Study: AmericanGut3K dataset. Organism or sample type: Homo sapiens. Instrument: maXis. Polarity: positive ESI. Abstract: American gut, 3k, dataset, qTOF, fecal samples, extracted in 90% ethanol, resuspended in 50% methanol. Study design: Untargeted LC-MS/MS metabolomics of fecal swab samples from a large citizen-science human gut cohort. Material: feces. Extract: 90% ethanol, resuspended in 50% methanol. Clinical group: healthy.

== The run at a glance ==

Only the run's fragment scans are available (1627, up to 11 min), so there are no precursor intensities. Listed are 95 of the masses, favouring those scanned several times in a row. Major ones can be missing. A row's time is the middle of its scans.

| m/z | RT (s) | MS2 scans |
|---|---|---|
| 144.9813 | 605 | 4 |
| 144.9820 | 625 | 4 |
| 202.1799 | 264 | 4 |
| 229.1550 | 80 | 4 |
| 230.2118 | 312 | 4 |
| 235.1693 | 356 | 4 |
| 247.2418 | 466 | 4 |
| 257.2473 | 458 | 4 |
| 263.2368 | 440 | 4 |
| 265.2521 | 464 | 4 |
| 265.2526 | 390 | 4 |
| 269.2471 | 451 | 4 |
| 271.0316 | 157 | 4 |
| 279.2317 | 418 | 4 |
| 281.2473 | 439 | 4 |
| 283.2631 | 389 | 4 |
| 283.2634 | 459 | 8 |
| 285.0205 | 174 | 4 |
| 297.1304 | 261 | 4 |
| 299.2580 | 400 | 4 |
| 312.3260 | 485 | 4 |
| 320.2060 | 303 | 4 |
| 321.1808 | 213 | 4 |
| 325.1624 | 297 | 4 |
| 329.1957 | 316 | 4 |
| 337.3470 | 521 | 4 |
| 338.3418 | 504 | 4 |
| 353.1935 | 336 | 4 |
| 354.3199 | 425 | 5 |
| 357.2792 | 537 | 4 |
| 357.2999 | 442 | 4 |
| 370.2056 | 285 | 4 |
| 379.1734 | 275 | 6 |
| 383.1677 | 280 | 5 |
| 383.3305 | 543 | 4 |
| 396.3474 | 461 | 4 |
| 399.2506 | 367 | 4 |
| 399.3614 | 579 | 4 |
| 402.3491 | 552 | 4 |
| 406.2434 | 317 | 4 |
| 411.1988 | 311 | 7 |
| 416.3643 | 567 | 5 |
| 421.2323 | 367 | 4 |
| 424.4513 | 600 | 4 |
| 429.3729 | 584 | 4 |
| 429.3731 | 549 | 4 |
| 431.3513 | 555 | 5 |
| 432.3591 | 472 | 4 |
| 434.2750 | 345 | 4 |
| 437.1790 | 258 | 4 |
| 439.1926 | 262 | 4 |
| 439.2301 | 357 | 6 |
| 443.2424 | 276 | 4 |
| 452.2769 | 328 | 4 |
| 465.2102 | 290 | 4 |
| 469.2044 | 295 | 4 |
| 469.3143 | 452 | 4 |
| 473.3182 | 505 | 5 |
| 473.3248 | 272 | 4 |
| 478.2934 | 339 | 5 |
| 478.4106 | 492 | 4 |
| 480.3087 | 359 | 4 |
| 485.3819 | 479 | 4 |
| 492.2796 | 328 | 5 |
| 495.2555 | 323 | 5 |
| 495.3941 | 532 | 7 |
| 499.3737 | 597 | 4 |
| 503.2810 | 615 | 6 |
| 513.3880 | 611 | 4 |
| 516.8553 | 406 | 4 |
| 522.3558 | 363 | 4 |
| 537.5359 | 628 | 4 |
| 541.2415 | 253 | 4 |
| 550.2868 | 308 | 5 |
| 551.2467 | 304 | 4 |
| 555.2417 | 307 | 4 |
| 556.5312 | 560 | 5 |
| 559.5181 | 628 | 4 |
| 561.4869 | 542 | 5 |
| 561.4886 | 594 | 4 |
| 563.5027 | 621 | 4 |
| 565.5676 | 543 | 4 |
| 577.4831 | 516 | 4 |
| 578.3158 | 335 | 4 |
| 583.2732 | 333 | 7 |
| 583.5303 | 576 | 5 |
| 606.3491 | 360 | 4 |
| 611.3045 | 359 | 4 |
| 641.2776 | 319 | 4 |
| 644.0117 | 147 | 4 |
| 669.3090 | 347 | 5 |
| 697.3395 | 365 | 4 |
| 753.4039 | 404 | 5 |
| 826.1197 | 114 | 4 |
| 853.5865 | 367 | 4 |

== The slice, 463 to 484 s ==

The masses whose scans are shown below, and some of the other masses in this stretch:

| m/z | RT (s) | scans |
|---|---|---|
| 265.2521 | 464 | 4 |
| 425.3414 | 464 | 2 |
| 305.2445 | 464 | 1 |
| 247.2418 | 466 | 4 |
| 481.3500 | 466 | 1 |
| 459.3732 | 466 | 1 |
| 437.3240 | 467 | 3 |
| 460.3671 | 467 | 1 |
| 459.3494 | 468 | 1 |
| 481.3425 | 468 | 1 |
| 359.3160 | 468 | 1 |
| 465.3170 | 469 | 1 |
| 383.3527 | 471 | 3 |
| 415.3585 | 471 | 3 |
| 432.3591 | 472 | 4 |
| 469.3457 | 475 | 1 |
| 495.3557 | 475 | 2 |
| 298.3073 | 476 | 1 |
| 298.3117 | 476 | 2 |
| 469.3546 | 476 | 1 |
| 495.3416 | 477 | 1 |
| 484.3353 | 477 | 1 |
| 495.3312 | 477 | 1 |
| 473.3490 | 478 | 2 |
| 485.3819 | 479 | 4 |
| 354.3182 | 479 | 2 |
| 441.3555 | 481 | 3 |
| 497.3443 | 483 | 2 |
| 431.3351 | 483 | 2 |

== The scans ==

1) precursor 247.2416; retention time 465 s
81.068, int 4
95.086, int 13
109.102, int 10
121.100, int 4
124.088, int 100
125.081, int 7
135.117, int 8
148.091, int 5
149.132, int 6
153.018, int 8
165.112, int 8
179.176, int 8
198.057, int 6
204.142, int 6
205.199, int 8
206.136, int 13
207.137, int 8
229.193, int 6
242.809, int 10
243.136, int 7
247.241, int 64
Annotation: Ion formula probably C18H31+. This scan alone may not settle the call. Some main peaks are unassigned, so the spectrum may be mixed.

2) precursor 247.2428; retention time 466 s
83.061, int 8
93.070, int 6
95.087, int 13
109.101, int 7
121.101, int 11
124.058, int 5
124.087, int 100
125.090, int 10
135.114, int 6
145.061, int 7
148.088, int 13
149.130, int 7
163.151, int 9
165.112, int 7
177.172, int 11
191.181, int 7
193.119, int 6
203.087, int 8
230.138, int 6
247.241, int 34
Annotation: Ion formula probably C18H31+. This scan alone may not settle the call. Some main peaks are unassigned, so the spectrum may be mixed.

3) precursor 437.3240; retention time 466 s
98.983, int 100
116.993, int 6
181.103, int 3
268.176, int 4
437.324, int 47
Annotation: Ion formula probably C24H46NaO5+. Another ion of the same compound would help confirm this.

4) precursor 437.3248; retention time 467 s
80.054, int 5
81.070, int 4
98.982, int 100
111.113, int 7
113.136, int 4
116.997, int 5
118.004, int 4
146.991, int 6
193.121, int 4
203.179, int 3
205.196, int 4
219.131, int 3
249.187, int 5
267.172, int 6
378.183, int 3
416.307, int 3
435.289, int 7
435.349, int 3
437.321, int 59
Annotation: Ion formula probably C24H46NaO5+. Another ion of the same compound would help confirm this. Some main peaks are unassigned, so the spectrum may be mixed.

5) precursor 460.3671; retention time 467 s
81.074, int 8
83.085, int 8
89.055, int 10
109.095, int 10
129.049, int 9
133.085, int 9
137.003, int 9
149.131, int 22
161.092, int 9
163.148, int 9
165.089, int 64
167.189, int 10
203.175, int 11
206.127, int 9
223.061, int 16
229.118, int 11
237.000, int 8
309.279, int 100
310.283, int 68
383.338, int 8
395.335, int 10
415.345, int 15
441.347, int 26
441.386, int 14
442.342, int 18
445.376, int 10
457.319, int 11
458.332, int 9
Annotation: Precursor loses CH3NO to 415.345. Low-mass fragments fit 163.148 C12H19+, 83.085 C6H11+.

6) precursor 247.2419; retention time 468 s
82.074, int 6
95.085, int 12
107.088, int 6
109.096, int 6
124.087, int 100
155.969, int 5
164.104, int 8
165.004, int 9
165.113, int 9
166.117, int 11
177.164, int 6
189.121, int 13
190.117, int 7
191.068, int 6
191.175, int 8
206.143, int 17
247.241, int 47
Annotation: Ion formula C18H31+; adduct and structure open. This scan alone may not settle the call. Some main peaks are unassigned, so the spectrum may be mixed.

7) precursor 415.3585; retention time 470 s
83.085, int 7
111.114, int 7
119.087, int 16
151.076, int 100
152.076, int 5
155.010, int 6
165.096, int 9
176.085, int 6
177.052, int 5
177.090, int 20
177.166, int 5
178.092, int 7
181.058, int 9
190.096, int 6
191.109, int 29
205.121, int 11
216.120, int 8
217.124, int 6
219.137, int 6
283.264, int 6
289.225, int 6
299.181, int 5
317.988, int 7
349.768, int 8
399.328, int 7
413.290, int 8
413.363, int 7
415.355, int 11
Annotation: Ion formula probably C28H47O2+. This scan alone may not settle the call.

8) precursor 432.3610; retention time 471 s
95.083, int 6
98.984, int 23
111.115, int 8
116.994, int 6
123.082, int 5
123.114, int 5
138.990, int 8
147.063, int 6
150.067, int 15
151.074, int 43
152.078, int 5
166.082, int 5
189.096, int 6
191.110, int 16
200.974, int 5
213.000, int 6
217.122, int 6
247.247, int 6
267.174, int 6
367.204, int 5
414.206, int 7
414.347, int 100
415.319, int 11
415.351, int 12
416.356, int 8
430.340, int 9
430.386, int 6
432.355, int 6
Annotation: Ion formula probably C26H46N3O2+. This scan alone may not settle the call.
Fragment ions:
  150.067: C9H10O2+•
  151.074: C9H11O2+
  217.122: C14H17O2+
  414.347: C26H44N3O+ loss of H2O
  432.355: C26H46N3O2+ precursor

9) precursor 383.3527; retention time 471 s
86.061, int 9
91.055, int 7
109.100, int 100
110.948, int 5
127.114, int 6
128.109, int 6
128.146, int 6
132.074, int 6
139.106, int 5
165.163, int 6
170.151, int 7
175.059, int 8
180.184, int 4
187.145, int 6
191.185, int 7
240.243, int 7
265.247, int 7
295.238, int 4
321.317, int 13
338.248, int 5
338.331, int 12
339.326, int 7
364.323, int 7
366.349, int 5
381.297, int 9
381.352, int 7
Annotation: Ion formula probably C24H47O3+.
Fragment ions:
  91.055: C7H7+
  109.100: C8H13+
  165.163: C12H21+
  339.326: C22H43O2+ loss of C2H4O

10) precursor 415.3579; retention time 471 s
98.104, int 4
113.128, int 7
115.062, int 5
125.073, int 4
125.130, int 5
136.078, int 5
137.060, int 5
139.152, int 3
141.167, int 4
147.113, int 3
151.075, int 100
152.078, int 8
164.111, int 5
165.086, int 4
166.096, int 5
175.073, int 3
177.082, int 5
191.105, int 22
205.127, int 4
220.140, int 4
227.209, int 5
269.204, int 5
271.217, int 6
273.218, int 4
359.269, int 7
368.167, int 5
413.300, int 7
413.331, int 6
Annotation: Ion formula probably C28H47O2+.
Chance of each structure for C28H46O2 [M+H]+:
  CC(=CCCC1(C)CCc2cc(O)c(C)c(C)c2O1)CCCC(C)CCCC(C)C (9%)
  CC(C)=CCCC(C)CCCC(C)CCCC1(C)CCc2cc(O)c(C)c(C)c2O1 (9%)
  CC(=CCCC(C)CCCC1(C)CCc2cc(O)c(C)c(C)c2O1)CCCC(C)C (8%)
  CCCCCC1CCC(c2cc(OCCC)ccc2OCC2CCC(C)CC2)CC1 (6%)
  CC(=CCCC(C)CCCC1(C)CCc2c(C)c(O)cc(C)c2O1)CCCC(C)C (6%)
  other (62%)
Fragment ions:
  151.075: C9H11O2+
  191.105: C12H15O2+

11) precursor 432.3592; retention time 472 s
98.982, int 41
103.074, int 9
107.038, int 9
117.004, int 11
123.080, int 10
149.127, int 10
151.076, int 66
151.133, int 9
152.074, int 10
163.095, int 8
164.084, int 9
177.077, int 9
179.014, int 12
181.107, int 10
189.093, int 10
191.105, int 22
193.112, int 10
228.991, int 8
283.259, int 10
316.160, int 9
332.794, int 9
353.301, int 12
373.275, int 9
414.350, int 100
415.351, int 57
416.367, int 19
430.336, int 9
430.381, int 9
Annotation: Ion formula probably C26H46N3O2+. This scan alone may not settle the call.

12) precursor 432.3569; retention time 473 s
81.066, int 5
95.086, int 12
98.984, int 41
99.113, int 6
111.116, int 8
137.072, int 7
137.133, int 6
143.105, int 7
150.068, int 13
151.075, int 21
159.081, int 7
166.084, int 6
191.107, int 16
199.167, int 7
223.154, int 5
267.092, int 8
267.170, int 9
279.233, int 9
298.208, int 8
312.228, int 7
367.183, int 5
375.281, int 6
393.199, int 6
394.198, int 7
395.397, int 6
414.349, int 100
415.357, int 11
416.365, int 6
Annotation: Ion formula probably C26H46N3O2+. This scan alone may not settle the call.

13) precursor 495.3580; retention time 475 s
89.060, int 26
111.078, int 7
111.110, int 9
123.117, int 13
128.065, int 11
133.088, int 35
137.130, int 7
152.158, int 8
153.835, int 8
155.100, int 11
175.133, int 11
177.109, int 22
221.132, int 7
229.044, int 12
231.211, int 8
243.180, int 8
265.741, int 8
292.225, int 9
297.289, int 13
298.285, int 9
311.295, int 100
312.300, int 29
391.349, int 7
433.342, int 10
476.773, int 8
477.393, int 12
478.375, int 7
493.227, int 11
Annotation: Ion formula probably C24H52N2O6P+. This scan alone may not settle the call.
Fragment ions:
  123.117: C9H15+
  221.132: C17H17+
  231.211: C17H27+
  297.289: C18H37N2O+ loss of C6H15O5P
  311.295: C20H39O2+ loss of C4H13N2O4P

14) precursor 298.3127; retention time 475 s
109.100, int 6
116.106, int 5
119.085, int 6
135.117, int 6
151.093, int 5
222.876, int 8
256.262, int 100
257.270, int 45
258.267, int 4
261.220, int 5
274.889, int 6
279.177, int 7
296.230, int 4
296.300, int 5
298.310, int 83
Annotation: Ion formula probably C19H40NO+.
Fragment ions:
  109.100: C8H13+
  116.106: C6H14NO+ loss of C13H26
  135.117: C10H15+
  256.262: C16H34NO+ loss of C3H6
  298.310: C19H40NO+ precursor

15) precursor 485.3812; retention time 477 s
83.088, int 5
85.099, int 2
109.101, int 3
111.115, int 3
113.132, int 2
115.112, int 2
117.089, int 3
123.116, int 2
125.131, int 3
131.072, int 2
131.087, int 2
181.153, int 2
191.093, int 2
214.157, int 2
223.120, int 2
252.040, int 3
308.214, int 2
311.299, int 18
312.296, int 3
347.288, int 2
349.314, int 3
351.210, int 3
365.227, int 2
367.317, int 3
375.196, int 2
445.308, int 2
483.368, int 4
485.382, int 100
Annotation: Ion formula probably C28H53O6+. This scan alone may not settle the call.

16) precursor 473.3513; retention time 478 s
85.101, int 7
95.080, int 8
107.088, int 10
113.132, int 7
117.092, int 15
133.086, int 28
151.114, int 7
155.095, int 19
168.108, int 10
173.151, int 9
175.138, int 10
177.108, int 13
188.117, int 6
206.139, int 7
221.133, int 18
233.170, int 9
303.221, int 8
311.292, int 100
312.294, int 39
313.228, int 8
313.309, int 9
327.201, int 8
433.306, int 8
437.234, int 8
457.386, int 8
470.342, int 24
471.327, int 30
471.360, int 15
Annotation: Low-mass fragments fit 133.086 C6H13O3+, 113.132 C8H17+, 85.101 C6H13+.

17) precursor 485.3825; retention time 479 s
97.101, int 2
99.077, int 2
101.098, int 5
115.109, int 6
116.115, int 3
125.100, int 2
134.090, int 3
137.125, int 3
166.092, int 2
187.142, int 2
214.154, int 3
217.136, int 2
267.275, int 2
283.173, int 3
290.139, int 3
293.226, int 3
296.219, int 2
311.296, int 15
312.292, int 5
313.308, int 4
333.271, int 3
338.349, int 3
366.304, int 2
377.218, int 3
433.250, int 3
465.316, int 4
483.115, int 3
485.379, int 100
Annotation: Ion formula probably C28H53O6+. This scan alone may not settle the call.

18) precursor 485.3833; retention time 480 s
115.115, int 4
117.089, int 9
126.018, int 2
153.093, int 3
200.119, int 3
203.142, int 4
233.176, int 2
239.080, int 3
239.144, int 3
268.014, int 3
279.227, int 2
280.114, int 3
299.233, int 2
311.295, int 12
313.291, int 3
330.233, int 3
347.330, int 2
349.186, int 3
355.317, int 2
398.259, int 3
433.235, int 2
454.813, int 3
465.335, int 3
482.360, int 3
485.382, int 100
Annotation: Ion formula probably C28H53O6+. This scan alone may not settle the call.

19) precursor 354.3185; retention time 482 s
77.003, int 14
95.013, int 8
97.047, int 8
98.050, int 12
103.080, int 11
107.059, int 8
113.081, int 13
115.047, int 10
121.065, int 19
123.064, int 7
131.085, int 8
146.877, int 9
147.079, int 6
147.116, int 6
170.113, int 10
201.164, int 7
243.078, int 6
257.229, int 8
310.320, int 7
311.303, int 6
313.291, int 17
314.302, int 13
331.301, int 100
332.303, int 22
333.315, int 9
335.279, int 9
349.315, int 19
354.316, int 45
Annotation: Low-mass fragments fit 147.116 C11H15+, 131.085 C10H11+, 113.081 C4H9N4+, 95.013 C5H3O2+.

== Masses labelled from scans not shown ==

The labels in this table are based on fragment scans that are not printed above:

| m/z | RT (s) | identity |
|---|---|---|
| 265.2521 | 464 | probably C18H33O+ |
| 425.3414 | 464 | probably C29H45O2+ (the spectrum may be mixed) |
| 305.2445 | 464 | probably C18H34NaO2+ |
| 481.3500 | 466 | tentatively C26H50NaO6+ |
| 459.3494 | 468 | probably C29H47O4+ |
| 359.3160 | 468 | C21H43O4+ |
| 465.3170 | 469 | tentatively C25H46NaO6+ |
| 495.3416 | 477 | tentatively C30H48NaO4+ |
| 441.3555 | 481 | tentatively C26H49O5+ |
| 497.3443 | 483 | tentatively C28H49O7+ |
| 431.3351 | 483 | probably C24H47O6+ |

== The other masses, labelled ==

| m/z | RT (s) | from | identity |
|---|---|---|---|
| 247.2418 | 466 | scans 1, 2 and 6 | tentatively C18H31+ (the spectrum may be mixed) |
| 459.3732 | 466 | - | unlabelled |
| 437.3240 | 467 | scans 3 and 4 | tentatively C24H46NaO5+ |
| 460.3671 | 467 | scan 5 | unlabelled |
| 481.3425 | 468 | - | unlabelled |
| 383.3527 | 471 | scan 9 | tentatively C24H47O3+ |
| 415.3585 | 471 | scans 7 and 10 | tentatively C28H47O2+ |
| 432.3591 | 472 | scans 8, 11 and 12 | tentatively C26H46N3O2+ |
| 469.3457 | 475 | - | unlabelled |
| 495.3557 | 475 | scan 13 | tentatively C24H52N2O6P+ |
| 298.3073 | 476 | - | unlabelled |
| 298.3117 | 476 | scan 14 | tentatively C19H40NO+ |
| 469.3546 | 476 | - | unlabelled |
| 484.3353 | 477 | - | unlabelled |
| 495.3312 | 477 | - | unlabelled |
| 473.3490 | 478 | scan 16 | unlabelled |
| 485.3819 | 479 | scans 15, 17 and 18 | tentatively C28H53O6+ |
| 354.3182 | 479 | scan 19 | unlabelled |